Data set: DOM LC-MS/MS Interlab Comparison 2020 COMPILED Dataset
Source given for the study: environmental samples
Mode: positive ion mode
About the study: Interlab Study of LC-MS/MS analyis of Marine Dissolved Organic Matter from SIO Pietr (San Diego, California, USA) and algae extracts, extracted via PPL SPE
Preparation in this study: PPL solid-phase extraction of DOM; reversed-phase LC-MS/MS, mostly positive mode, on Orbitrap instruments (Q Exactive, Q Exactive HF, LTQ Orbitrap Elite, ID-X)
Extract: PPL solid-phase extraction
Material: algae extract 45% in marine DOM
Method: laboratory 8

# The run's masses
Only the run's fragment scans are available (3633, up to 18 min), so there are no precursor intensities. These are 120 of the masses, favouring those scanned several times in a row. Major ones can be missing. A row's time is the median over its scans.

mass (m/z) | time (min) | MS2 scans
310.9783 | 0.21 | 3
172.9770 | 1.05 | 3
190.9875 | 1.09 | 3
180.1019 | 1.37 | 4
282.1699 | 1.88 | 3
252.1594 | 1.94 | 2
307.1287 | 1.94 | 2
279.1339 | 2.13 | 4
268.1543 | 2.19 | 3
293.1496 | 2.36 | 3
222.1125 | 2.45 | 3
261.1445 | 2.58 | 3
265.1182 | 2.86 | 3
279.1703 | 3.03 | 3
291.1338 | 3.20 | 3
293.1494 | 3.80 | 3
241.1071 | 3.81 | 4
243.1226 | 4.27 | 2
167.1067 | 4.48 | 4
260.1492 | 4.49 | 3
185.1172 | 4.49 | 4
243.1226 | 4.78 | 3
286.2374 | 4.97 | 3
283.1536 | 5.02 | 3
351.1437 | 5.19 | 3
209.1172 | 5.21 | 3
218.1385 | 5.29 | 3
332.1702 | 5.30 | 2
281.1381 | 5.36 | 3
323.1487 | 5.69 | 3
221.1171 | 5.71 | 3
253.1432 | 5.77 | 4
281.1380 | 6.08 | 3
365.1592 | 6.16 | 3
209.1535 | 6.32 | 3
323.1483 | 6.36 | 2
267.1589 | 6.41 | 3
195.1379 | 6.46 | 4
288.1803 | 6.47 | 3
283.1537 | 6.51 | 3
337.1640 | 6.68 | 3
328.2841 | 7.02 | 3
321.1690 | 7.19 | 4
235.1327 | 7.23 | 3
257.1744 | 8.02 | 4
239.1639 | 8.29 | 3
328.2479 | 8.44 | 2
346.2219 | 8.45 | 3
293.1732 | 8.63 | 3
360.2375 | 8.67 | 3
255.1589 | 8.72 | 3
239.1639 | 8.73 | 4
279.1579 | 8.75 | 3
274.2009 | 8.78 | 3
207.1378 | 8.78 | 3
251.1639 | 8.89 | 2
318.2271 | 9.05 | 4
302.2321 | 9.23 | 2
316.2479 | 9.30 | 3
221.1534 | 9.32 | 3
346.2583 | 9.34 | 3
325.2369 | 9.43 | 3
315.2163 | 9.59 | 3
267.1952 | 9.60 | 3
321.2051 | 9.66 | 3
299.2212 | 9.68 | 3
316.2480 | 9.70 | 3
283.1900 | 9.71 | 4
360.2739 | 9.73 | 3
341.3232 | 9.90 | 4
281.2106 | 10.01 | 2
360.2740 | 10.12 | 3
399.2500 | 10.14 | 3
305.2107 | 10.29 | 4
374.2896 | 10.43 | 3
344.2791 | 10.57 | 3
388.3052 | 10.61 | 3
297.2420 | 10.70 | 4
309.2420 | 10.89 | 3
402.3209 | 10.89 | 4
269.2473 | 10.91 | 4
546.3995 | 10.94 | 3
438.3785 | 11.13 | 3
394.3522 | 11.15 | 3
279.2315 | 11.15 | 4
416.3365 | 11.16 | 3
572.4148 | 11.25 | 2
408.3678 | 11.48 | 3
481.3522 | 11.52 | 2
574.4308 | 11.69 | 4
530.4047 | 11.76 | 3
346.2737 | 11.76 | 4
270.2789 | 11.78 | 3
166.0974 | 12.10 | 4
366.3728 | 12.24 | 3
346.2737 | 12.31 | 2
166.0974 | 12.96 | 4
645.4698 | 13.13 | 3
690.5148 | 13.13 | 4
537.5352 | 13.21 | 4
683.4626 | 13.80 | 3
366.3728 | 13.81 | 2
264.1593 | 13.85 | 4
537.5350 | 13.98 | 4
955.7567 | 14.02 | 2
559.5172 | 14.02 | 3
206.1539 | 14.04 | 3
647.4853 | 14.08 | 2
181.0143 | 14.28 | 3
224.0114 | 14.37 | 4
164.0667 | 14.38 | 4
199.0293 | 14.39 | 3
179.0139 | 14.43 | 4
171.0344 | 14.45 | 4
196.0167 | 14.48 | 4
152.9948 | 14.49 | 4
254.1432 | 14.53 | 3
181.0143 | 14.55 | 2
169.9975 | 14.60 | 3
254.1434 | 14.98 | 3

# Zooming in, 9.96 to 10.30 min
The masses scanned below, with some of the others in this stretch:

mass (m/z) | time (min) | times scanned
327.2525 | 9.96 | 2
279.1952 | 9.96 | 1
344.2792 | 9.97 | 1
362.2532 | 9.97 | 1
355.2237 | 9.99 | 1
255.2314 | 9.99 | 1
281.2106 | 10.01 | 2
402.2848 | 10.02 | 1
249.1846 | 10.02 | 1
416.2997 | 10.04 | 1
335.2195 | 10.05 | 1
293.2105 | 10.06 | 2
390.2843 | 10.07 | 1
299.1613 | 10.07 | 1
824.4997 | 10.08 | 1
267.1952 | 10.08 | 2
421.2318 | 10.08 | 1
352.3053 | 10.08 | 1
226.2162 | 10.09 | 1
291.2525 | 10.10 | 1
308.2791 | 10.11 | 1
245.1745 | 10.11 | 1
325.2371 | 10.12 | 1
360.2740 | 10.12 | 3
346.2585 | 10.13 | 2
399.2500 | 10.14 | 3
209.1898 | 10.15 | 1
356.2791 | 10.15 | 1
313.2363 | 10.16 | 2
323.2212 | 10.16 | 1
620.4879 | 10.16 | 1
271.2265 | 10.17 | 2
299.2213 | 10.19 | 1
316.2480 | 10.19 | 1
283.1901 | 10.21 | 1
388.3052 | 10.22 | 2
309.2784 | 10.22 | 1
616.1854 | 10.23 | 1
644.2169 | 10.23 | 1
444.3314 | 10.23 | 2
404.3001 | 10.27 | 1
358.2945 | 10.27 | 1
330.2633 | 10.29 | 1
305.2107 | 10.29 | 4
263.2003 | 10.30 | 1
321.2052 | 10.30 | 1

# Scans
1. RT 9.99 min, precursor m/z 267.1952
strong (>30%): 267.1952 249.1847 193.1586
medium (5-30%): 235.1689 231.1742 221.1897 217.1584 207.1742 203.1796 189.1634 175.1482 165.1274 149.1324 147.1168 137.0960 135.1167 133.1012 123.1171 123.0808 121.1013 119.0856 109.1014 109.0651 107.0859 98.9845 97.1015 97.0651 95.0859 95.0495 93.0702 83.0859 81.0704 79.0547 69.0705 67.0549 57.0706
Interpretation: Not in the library, but it fragments like Methyl jasmonate (CCC=CCC1C(=O)CCC1CC(=O)OC) offset by +42.0470 = +C3H6. So [M+H]+ of C16H26O3. The link is tentative.
Peak assignments: 57.0706: C4H9+ | 67.0549: C5H7+ | 69.0705: C5H9+ | 79.0547: C6H7+ | 81.0704: C6H9+ | 83.0859: C6H11+ | 93.0702: C7H9+ | 95.0495: C6H7O+ | 95.0859: C7H11+ | 97.0651: C6H9O+ | 97.1015: C7H13+ | 107.0859: C8H11+ | 109.0651: C7H9O+ | 109.1014: C8H13+ | 119.0856: C9H11+ | 121.1013: C9H13+ | 123.0808: C8H11O+ | 123.1171: C9H15+ | 133.1012: C10H13+ | 135.1167: C10H15+ | 137.0960: C9H13O+ | 147.1168: C11H15+ | 149.1324: C11H17+ | 165.1274: C11H17O+ | 175.1482: C13H19+ (C3H8O3 lost) | 189.1634: C14H21+ (C2H6O3 lost) | 193.1586: C13H21O+ (C3H6O2 lost) | 203.1796: C15H23+ (CH2O2 + H2O lost) | 207.1742: C14H23O+ (C2H4O2 lost) | 217.1584: C15H21O+ | 231.1742: C16H23O+ (2 H2O lost) | 235.1689: C15H23O2+ (CH4O lost) | 249.1847: C16H25O2+ (H2O lost) | 267.1952: C16H27O3+ (precursor)

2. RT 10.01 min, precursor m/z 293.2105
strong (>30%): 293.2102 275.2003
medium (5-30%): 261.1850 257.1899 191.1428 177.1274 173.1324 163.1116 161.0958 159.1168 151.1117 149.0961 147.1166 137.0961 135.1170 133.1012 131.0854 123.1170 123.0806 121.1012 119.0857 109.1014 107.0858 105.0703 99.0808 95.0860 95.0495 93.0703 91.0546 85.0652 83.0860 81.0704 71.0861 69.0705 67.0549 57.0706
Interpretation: Ion formula C18H29O3+; adduct and structure open. May be an in-source fragment. Confidence 0.99.
Peak assignments: 57.0706: C4H9+ | 67.0549: C5H7+ | 69.0705: C5H9+ | 71.0861: C5H11+ | 81.0704: C6H9+ | 83.0860: C6H11+ | 85.0652: C5H9O+ | 91.0546: C7H7+ | 93.0703: C7H9+ | 95.0495: C6H7O+ | 95.0860: C7H11+ | 99.0808: C6H11O+ | 105.0703: C8H9+ | 107.0858: C8H11+ | 109.1014: C8H13+ | 119.0857: C9H11+ | 121.1012: C9H13+ | 123.0806: C8H11O+ | 123.1170: C9H15+ | 131.0854: C10H11+ | 133.1012: C10H13+ | 135.1170: C10H15+ | 137.0961: C9H13O+ | 147.1166: C11H15+ | 149.0961: C10H13O+ | 151.1117: C10H15O+ | 159.1168: C12H15+ | 161.0958: C11H13O+ | 163.1116: C11H15O+ | 173.1324: C13H17+ | 177.1274: C12H17O+ | 191.1428: C13H19O+ | 257.1899: C18H25O+ (2 H2O lost) | 261.1850: C17H25O2+ (CH4O lost) | 275.2003: C18H27O2+ (H2O lost) | 293.2102: C18H29O3+ (precursor)

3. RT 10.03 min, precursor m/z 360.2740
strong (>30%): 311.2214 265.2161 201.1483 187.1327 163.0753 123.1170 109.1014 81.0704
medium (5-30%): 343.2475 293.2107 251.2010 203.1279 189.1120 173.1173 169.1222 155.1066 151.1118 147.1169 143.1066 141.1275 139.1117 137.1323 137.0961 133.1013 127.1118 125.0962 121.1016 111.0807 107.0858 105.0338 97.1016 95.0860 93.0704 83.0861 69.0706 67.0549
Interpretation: Ion formula C19H38NO5+; adduct and structure open. Confidence 1.00.
Peak assignments: 67.0549: C5H7+ | 69.0706: C5H9+ | 81.0704: C6H9+ | 83.0861: C6H11+ | 93.0704: C7H9+ | 95.0860: C7H11+ | 97.1016: C7H13+ | 105.0338: C7H5O+ | 107.0858: C8H11+ | 109.1014: C8H13+ | 111.0807: C7H11O+ | 121.1016: C9H13+ | 123.1170: C9H15+ | 125.0962: C8H13O+ | 127.1118: C8H15O+ | 133.1013: C10H13+ | 137.0961: C9H13O+ | 137.1323: C10H17+ | 139.1117: C9H15O+ | 141.1275: C9H17O+ | 143.1066: C8H15O2+ | 147.1169: C11H15+ | 151.1118: C10H15O+ | 155.1066: C9H15O2+ | 163.0753: C10H11O2+ | 169.1222: C10H17O2+ | 173.1173: C9H17O3+ | 187.1327: C10H19O3+ | 189.1120: C9H17O4+ | 201.1483: C11H21O3+ | 203.1279: C10H19O4+ | 251.2010: C16H27O2+ | 265.2161: C17H29O2+ | 293.2107: C18H29O3+ | 311.2214: C18H31O4+ | 343.2475: C19H35O5+ (NH3 lost)

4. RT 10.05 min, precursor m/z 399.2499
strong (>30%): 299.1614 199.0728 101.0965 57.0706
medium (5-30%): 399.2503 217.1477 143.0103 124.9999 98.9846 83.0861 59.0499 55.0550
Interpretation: Best structure, with high confidence: Tri(butoxyethyl)phosphate, CCCCOCCOP(=O)(OCCOCCCC)OCCOCCCC (C18H39O7P, [M+H]+). Confidence 0.97.
Peak assignments: 55.0550: C4H7+ | 57.0706: C4H9+ | 59.0499: C3H7O+ | 83.0861: C6H11+ | 98.9846: H4O4P+ | 101.0965: C6H13O+ | 124.9999: C2H6O4P+ | 143.0103: C2H8O5P+ | 199.0728: C6H16O5P+ | 299.1614: C12H28O6P+ | 399.2503: C18H40O7P+ (precursor)
Candidates for C18H39O7P [M+H]+, with the chance of each: 97% Tri(butoxyethyl)phosphate, CCCCOCCOP(=O)(OCCOCCCC)OCCOCCCC | 3% other

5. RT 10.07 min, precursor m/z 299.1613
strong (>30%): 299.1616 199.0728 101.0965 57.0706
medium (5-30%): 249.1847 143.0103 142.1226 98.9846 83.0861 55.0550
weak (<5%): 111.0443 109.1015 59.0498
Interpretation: Ion formula C12H28O6P+; adduct and structure open. Confidence 1.00.
Peak assignments: 55.0550: C4H7+ | 57.0706: C4H9+ | 59.0498: C3H7O+ | 83.0861: C6H11+ | 98.9846: H4O4P+ | 101.0965: C6H13O+ | 109.1015: C8H13+ | 111.0443: C6H7O2+ | 143.0103: C2H8O5P+ | 199.0728: C6H16O5P+ | 299.1616: C12H28O6P+ (precursor)

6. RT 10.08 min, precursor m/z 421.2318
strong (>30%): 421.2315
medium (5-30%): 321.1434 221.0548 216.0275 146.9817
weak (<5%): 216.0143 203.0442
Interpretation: Appears at about the same time as scan 4, and together they fit one molecule, C18H39O7P, as [M+H]+ there and [M+Na]+ here. So this ion is probably C18H39NaO7P+.
Peak assignments: 146.9817: C2H5NaO4P+ | 203.0442: C6H13NaO4P+ | 221.0548: C6H15NaO5P+ | 321.1434: C12H27NaO6P+ | 421.2315: C18H39NaO7P+ (precursor)
Candidates for C18H39O7P [M+Na]+, with the chance of each: 17% Tri(butoxyethyl)phosphate, CCCCOCCOP(=O)(OCCOCCCC)OCCOCCCC | 83% other

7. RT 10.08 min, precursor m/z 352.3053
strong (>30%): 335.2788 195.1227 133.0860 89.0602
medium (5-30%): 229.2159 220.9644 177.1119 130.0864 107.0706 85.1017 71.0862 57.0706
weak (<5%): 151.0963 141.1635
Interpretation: C18H42NO5+; most likely C18H38O5 as [M+NH4]+. No structure assigned. Confidence 0.97.
Peak assignments: 57.0706: C4H9+ | 71.0862: C5H11+ | 85.1017: C6H13+ | 107.0706: C4H11O3+ | 141.1635: C10H21+ | 151.0963: C6H15O4+ | 195.1227: C8H19O5+ | 335.2788: C18H39O5+ (NH3 lost)
Candidates for C18H38O5 [M+NH4]+, with the chance of each: 37% 2-[2-[2-(2-decoxyethoxy)ethoxy]ethoxy]ethanol, CCCCCCCCCCOCCOCCOCCOCCO | 5% 2-[2-[2-[2-(8-methylnonoxy)ethoxy]ethoxy]ethoxy]ethanol, CC(C)CCCCCCCOCCOCCOCCOCCO | 58% other

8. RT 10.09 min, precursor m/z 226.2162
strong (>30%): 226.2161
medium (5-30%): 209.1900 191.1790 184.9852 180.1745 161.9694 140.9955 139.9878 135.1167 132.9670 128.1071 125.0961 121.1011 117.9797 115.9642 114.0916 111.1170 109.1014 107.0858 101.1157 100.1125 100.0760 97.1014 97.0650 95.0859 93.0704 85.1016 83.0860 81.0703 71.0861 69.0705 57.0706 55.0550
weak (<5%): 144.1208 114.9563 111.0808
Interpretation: Ion formula C14H28NO+; adduct and structure open. Confidence 0.95.
Peak assignments: 55.0550: C4H7+ | 57.0706: C4H9+ | 69.0705: C5H9+ | 71.0861: C5H11+ | 81.0703: C6H9+ | 83.0860: C6H11+ | 85.1016: C6H13+ | 93.0704: C7H9+ | 95.0859: C7H11+ | 97.0650: C6H9O+ | 97.1014: C7H13+ | 100.0760: C5H10NO+ | 100.1125: C6H14N+ | 107.0858: C8H11+ | 109.1014: C8H13+ | 111.0808: C7H11O+ | 111.1170: C8H15+ | 114.0916: C6H12NO+ | 121.1011: C9H13+ | 125.0961: C8H13O+ | 128.1071: C7H14NO+ (C7H14 lost) | 180.1745: C12H22N+ (C2H6O lost) | 191.1790: C14H23+ (H2O + NH3 lost) | 209.1900: C14H25O+ (NH3 lost) | 226.2161: C14H28NO+ (precursor)

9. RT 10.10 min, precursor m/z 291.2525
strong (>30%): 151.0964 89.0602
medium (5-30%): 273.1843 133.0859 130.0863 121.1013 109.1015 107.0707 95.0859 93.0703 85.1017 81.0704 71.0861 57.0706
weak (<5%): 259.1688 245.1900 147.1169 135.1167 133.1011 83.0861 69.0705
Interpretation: [M+H]+ of C16H34O4; a weak lead is 2-[2-(2-decoxyethoxy)ethoxy]ethanol, CCCCCCCCCCOCCOCCOCCO or something close to it. Confidence 0.68.
Peak assignments: 57.0706: C4H9+ | 69.0705: C5H9+ | 71.0861: C5H11+ | 81.0704: C6H9+ | 83.0861: C6H11+ | 85.1017: C6H13+ | 93.0703: C7H9+ | 95.0859: C7H11+ | 107.0707: C4H11O3+ | 109.1015: C8H13+ | 121.1013: C9H13+ | 133.1011: C10H13+ | 135.1167: C10H15+ | 147.1169: C11H15+ | 151.0964: C6H15O4+

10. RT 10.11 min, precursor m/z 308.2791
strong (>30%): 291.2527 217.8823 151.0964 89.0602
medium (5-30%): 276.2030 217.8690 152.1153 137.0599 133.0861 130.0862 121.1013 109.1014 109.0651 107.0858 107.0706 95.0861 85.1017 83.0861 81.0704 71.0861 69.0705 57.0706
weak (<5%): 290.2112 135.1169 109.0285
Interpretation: Comes out with scan 9, and together they fit one molecule, C16H34O4, as [M+H]+ there and [M+NH4]+ here. [M+NH4]+ of C16H34O4; a weak lead is 2-[2-(2-decoxyethoxy)ethoxy]ethanol, CCCCCCCCCCOCCOCCOCCO or something close to it. Confidence 0.51.
Peak assignments: 57.0706: C4H9+ | 69.0705: C5H9+ | 71.0861: C5H11+ | 81.0704: C6H9+ | 83.0861: C6H11+ | 85.1017: C6H13+ | 95.0861: C7H11+ | 107.0706: C4H11O3+ | 107.0858: C8H11+ | 109.0651: C7H9O+ | 109.1014: C8H13+ | 121.1013: C9H13+ | 135.1169: C10H15+ | 151.0964: C6H15O4+ | 291.2527: C16H35O4+ (NH3 lost)

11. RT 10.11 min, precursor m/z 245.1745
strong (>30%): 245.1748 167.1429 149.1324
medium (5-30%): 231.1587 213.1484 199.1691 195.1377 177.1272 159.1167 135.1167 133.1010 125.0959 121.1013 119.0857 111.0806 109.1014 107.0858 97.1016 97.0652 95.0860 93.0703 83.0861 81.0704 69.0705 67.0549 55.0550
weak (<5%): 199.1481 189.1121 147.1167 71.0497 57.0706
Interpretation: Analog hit: Dodecanedioic acid | O=C(O)CCCCCCCCCCC(=O)O | [M+H]+ | delta +14.0157 | +CH2. So [M+H]+ of C13H24O4. Reads as one more CH2 (methylated form or homolog). The formula is firmer than the structure.
Peak assignments: 55.0550: C4H7+ | 57.0706: C4H9+ | 67.0549: C5H7+ | 69.0705: C5H9+ | 71.0497: C4H7O+ | 81.0704: C6H9+ | 83.0861: C6H11+ | 93.0703: C7H9+ | 95.0860: C7H11+ | 97.0652: C6H9O+ | 97.1016: C7H13+ | 107.0858: C8H11+ | 109.1014: C8H13+ | 111.0806: C7H11O+ | 121.1013: C9H13+ | 125.0959: C8H13O+ | 133.1010: C10H13+ | 135.1167: C10H15+ | 147.1167: C11H15+ | 149.1324: C11H17+ | 159.1167: C12H15+ | 167.1429: C11H19O+ (C2H6O3 lost) | 177.1272: C12H17O+ | 195.1377: C12H19O2+ | 199.1691: C12H23O2+ (CH2O2 lost) | 213.1484: C12H21O3+ (CH4O lost) | 231.1587: C12H23O4+ (CH2 lost) | 245.1748: C13H25O4+ (precursor)

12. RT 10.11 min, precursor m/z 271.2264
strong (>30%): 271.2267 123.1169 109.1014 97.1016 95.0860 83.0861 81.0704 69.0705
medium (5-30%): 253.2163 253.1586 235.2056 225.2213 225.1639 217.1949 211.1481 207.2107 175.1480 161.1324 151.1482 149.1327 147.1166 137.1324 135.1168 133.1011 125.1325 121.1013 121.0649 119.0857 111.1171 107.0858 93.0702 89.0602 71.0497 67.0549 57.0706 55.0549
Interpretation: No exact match. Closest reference: 8-hydroxy-8-(3-octyloxiran-2-yl)octanoic acid, CCCCCCCCC1OC1C(O)CCCCCCC(=O)O ([M+H-H2O]+ 297.2424), shifted by -26.0157 (-C2H2). That gives C16H31O3+. The scaffold is a hypothesis.
Peak assignments: 55.0549: C4H7+ | 57.0706: C4H9+ | 67.0549: C5H7+ | 69.0705: C5H9+ | 71.0497: C4H7O+ | 81.0704: C6H9+ | 83.0861: C6H11+ | 93.0702: C7H9+ | 95.0860: C7H11+ | 97.1016: C7H13+ | 107.0858: C8H11+ | 109.1014: C8H13+ | 111.1171: C8H15+ | 119.0857: C9H11+ | 121.1013: C9H13+ | 123.1169: C9H15+ | 125.1325: C9H17+ | 133.1011: C10H13+ | 135.1168: C10H15+ | 137.1324: C10H17+ | 147.1166: C11H15+ | 149.1327: C11H17+ | 151.1482: C11H19+ | 207.2107: C15H27+ (CH2O2 + H2O lost) | 217.1949: C16H25+ (3 H2O lost) | 225.2213: C15H29O+ (CH2O2 lost) | 235.2056: C16H27O+ (2 H2O lost) | 253.2163: C16H29O2+ (H2O lost) | 271.2267: C16H31O3+ (precursor)

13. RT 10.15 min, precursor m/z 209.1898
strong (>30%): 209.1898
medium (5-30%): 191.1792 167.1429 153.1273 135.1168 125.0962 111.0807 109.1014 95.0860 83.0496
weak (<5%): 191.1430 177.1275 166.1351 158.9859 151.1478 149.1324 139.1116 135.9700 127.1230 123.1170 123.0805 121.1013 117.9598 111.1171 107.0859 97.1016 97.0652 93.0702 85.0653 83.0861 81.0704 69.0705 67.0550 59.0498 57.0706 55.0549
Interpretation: Ion formula C14H25O+; adduct and structure open. Confidence 1.00.
Peak assignments: 55.0549: C4H7+ | 57.0706: C4H9+ | 59.0498: C3H7O+ | 67.0550: C5H7+ | 69.0705: C5H9+ | 81.0704: C6H9+ | 83.0496: C5H7O+ | 83.0861: C6H11+ | 85.0653: C5H9O+ | 93.0702: C7H9+ | 95.0860: C7H11+ | 97.0652: C6H9O+ | 97.1016: C7H13+ | 107.0859: C8H11+ | 109.1014: C8H13+ | 111.0807: C7H11O+ (C7H14 lost) | 111.1171: C8H15+ (C6H10O lost) | 121.1013: C9H13+ (C5H12O lost) | 123.0805: C8H11O+ (C6H14 lost) | 123.1170: C9H15+ (C5H10O lost) | 125.0962: C8H13O+ (C6H12 lost) | 135.1168: C10H15+ (C4H10O lost) | 139.1116: C9H15O+ (C5H10 lost) | 149.1324: C11H17+ (C3H8O lost) | 151.1478: C11H19+ (C3H6O lost) | 153.1273: C10H17O+ (C4H8 lost) | 167.1429: C11H19O+ (C3H6 lost) | 191.1792: C14H23+ (H2O lost) | 209.1898: C14H25O+ (precursor)

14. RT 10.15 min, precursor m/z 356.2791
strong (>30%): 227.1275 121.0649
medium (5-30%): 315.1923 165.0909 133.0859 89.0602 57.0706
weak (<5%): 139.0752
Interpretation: Ion formula C20H38NO4+; adduct and structure open. Confidence 1.00.
Peak assignments: 57.0706: C4H9+ | 121.0649: C8H9O+ | 139.0752: C8H11O2+ | 165.0909: C10H13O2+ | 227.1275: C12H19O4+

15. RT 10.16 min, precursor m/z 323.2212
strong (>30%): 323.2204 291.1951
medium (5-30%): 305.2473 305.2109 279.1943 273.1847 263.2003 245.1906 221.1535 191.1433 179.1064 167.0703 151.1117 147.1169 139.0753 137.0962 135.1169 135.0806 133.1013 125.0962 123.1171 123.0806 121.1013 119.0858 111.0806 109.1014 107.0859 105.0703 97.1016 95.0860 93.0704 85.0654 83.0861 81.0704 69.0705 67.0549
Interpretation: Ion formula C19H31O4+; adduct and structure open. Confidence 1.00.
Peak assignments: 67.0549: C5H7+ | 69.0705: C5H9+ | 81.0704: C6H9+ | 83.0861: C6H11+ | 85.0654: C5H9O+ | 93.0704: C7H9+ | 95.0860: C7H11+ | 97.1016: C7H13+ | 105.0703: C8H9+ | 107.0859: C8H11+ | 109.1014: C8H13+ | 111.0806: C7H11O+ | 119.0858: C9H11+ | 121.1013: C9H13+ | 123.0806: C8H11O+ | 123.1171: C9H15+ | 125.0962: C8H13O+ | 133.1013: C10H13+ | 135.0806: C9H11O+ | 135.1169: C10H15+ | 137.0962: C9H13O+ | 139.0753: C8H11O2+ | 147.1169: C11H15+ | 151.1117: C10H15O+ | 167.0703: C9H11O3+ | 179.1064: C11H15O2+ | 191.1433: C13H19O+ | 221.1535: C14H21O2+ | 245.1906: C17H25O+ (C2H6O3 lost) | 263.2003: C17H27O2+ (C2H4O2 lost) | 273.1847: C18H25O2+ | 291.1951: C18H27O3+ (CH4O lost) | 305.2109: C19H29O3+ (H2O lost) | 323.2204: C19H31O4+ (precursor)

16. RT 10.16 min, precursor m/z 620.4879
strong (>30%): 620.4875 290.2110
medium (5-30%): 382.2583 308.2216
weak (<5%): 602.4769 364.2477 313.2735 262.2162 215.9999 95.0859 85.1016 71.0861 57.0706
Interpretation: Ion formula probably C37H66NO6+. Confidence 0.84.
Peak assignments: 57.0706: C4H9+ | 71.0861: C5H11+ | 85.1016: C6H13+ | 95.0859: C7H11+ | 262.2162: C17H28NO+ | 290.2110: C18H28NO2+ | 308.2216: C18H30NO3+ | 313.2735: C19H37O3+ | 364.2477: C21H34NO4+ | 382.2583: C21H36NO5+ | 602.4769: C37H64NO5+ (H2O lost) | 620.4875: C37H66NO6+ (precursor)

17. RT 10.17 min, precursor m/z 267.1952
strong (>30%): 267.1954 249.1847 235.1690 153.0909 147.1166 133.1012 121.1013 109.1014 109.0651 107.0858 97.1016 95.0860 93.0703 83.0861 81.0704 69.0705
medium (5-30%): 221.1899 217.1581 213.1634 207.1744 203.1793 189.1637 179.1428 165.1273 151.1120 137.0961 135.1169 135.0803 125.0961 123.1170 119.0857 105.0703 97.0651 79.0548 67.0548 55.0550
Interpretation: Ion formula C16H27O3+; adduct and structure open. Confidence 0.99.
Peak assignments: 55.0550: C4H7+ | 67.0548: C5H7+ | 69.0705: C5H9+ | 79.0548: C6H7+ | 81.0704: C6H9+ | 83.0861: C6H11+ | 93.0703: C7H9+ | 95.0860: C7H11+ | 97.0651: C6H9O+ | 97.1016: C7H13+ | 105.0703: C8H9+ | 107.0858: C8H11+ | 109.0651: C7H9O+ | 109.1014: C8H13+ | 119.0857: C9H11+ | 121.1013: C9H13+ | 123.1170: C9H15+ | 125.0961: C8H13O+ | 133.1012: C10H13+ | 135.0803: C9H11O+ | 135.1169: C10H15+ | 137.0961: C9H13O+ | 147.1166: C11H15+ | 151.1120: C10H15O+ | 153.0909: C9H13O2+ | 165.1273: C11H17O+ | 179.1428: C12H19O+ (C4H8O2 lost) | 189.1637: C14H21+ (C2H6O3 lost) | 203.1793: C15H23+ (CH2O2 + H2O lost) | 207.1744: C14H23O+ (C2H4O2 lost) | 213.1634: C16H21+ (3 H2O lost) | 221.1899: C15H25O+ (CH2O2 lost) | 235.1690: C15H23O2+ (CH4O lost) | 249.1847: C16H25O2+ (H2O lost) | 267.1954: C16H27O3+ (precursor)

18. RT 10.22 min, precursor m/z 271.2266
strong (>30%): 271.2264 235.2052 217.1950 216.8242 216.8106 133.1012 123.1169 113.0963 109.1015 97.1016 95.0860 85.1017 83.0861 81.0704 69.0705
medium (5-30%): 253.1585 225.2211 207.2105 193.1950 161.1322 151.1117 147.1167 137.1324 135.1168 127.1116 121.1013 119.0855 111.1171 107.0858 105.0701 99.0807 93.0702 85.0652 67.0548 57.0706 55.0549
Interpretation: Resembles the [M+H-H2O]+ spectrum of 9,10-Dihydroxystearic acid (CCCCCCCCC(O)C(O)CCCCCCCC(=O)O, m/z 299.2581); the precursor differs by -C2H4. That gives C16H31O3+. The scaffold is a hypothesis.
Peak assignments: 55.0549: C4H7+ | 57.0706: C4H9+ | 67.0548: C5H7+ | 69.0705: C5H9+ | 81.0704: C6H9+ | 83.0861: C6H11+ | 85.1017: C6H13+ | 95.0860: C7H11+ | 97.1016: C7H13+ | 105.0701: C8H9+ | 109.1015: C8H13+ | 111.1171: C8H15+ | 113.0963: C7H13O+ | 119.0855: C9H11+ | 123.1169: C9H15+ | 127.1116: C8H15O+ | 133.1012: C10H13+ | 147.1167: C11H15+ | 217.1950: C16H25+ (3 H2O lost) | 225.2211: C15H29O+ (CH2O2 lost) | 235.2052: C16H27O+ (2 H2O lost) | 271.2264: C16H31O3+ (precursor)

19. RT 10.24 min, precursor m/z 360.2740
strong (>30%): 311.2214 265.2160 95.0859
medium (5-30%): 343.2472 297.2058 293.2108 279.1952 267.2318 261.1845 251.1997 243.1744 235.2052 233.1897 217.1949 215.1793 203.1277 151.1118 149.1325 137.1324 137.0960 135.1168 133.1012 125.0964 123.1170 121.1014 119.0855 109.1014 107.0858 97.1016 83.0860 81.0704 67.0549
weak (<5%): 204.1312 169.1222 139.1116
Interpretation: Ion formula C19H38NO5+; adduct and structure open. Confidence 0.99.
Peak assignments: 67.0549: C5H7+ | 81.0704: C6H9+ | 83.0860: C6H11+ | 95.0859: C7H11+ | 97.1016: C7H13+ | 107.0858: C8H11+ | 109.1014: C8H13+ | 119.0855: C9H11+ | 121.1014: C9H13+ | 123.1170: C9H15+ | 125.0964: C8H13O+ | 133.1012: C10H13+ | 135.1168: C10H15+ | 137.0960: C9H13O+ | 137.1324: C10H17+ | 139.1116: C9H15O+ | 149.1325: C11H17+ | 151.1118: C10H15O+ | 169.1222: C10H17O2+ | 203.1277: C10H19O4+ | 215.1793: C16H23+ | 217.1949: C16H25+ | 233.1897: C16H25O+ | 235.2052: C16H27O+ | 243.1744: C17H23O+ | 261.1845: C17H25O2+ | 265.2160: C17H29O2+ | 267.2318: C17H31O2+ (C2H7NO3 lost) | 279.1952: C17H27O3+ | 293.2108: C18H29O3+ | 297.2058: C17H29O4+ | 311.2214: C18H31O4+ | 343.2472: C19H35O5+ (NH3 lost)

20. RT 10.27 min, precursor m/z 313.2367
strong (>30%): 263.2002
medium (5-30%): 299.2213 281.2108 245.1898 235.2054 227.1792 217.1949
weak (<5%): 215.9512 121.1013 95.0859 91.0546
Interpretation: Ion formula C18H33O4+; adduct and structure open. Confidence 1.00.
Peak assignments: 91.0546: C7H7+ | 95.0859: C7H11+ | 121.1013: C9H13+ | 217.1949: C16H25+ | 227.1792: C17H23+ | 235.2054: C16H27O+ (C2H6O3 lost) | 245.1898: C17H25O+ | 263.2002: C17H27O2+ | 281.2108: C17H29O3+ (CH4O lost) | 299.2213: C17H31O4+ (CH2 lost)

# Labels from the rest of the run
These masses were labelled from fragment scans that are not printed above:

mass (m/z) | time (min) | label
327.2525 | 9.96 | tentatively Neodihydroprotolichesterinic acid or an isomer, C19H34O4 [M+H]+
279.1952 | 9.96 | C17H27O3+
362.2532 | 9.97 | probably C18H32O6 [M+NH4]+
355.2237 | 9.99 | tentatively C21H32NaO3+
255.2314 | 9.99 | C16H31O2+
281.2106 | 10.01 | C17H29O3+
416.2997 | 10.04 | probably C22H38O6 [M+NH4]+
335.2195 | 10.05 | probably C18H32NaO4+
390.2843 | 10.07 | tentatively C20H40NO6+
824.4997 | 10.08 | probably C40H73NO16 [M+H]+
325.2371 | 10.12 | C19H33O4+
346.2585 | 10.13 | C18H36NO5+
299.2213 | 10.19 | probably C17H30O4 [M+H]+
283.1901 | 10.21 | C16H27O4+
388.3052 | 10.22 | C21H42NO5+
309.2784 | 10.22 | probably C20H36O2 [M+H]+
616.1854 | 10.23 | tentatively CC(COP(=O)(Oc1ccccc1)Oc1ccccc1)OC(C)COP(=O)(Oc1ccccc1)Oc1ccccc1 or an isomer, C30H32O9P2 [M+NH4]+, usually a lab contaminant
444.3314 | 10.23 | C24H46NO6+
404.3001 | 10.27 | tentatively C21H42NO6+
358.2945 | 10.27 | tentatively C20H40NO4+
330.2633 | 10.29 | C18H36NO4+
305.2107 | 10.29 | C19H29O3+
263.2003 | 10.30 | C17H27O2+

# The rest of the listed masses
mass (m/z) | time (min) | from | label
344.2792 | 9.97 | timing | probably [M+NH4]+ of the molecule that gives 327.2525 (tentatively Neodihydroprotolichesterinic acid or an isomer)
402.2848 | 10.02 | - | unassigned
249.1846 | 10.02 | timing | probably [M+H-H2O]+ of the molecule that gives 267.1952 (C16H26O3)
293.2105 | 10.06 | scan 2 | C18H29O3+
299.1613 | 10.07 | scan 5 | C12H28O6P+
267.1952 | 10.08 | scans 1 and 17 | probably C16H26O3 [M+H]+
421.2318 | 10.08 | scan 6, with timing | probably [M+Na]+ of the molecule that gives 399.2500 (Tri(butoxyethyl)phosphate), usually a lab contaminant
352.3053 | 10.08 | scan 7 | probably C18H38O5 [M+NH4]+
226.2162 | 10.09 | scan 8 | C14H28NO+
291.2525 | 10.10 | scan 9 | tentatively 2-[2-(2-decoxyethoxy)ethoxy]ethanol or an isomer, C16H34O4 [M+H]+, usually a lab contaminant
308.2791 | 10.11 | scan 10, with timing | probably [M+NH4]+ of the molecule that gives 291.2525 (tentatively 2-[2-(2-decoxyethoxy)ethoxy]ethanol or an isomer), usually a lab contaminant
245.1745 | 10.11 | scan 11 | probably C13H24O4 [M+H]+
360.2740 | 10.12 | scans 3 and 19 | C19H38NO5+
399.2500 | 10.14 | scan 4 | Tri(butoxyethyl)phosphate, C18H39O7P [M+H]+, usually a lab contaminant
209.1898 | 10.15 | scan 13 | C14H25O+
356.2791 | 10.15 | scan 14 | C20H38NO4+
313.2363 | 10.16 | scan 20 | C18H33O4+
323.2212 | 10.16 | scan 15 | C19H31O4+
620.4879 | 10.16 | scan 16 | tentatively C37H66NO6+
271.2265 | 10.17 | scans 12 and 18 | C16H31O3+
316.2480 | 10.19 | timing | probably [M+NH4]+ of the molecule that gives 299.2213 (C17H30O4)
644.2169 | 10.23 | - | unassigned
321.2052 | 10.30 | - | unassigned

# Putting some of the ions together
- At 9.96 min, 2 masses probably come from one molecule, tentatively Neodihydroprotolichesterinic acid or an isomer (C19H34O4): 327.2525 [M+H]+ and 344.2792 [M+NH4]+.
- At 10.08 min, 2 masses probably come from one molecule, C16H26O3: 267.1952 [M+H]+ and 249.1846 [M+H-H2O]+.
- At 10.10 min, 2 masses probably come from one molecule, tentatively 2-[2-(2-decoxyethoxy)ethoxy]ethanol or an isomer (C16H34O4), usually a lab contaminant: 291.2525 [M+H]+ and 308.2791 [M+NH4]+.
- At 10.14 min, 2 masses probably come from one molecule, Tri(butoxyethyl)phosphate (C18H39O7P), usually a lab contaminant: 399.2500 [M+H]+ and 421.2318 [M+Na]+.
- At 10.19 min, 2 masses probably come from one molecule, C17H30O4: 299.2213 [M+H]+ and 316.2480 [M+NH4]+.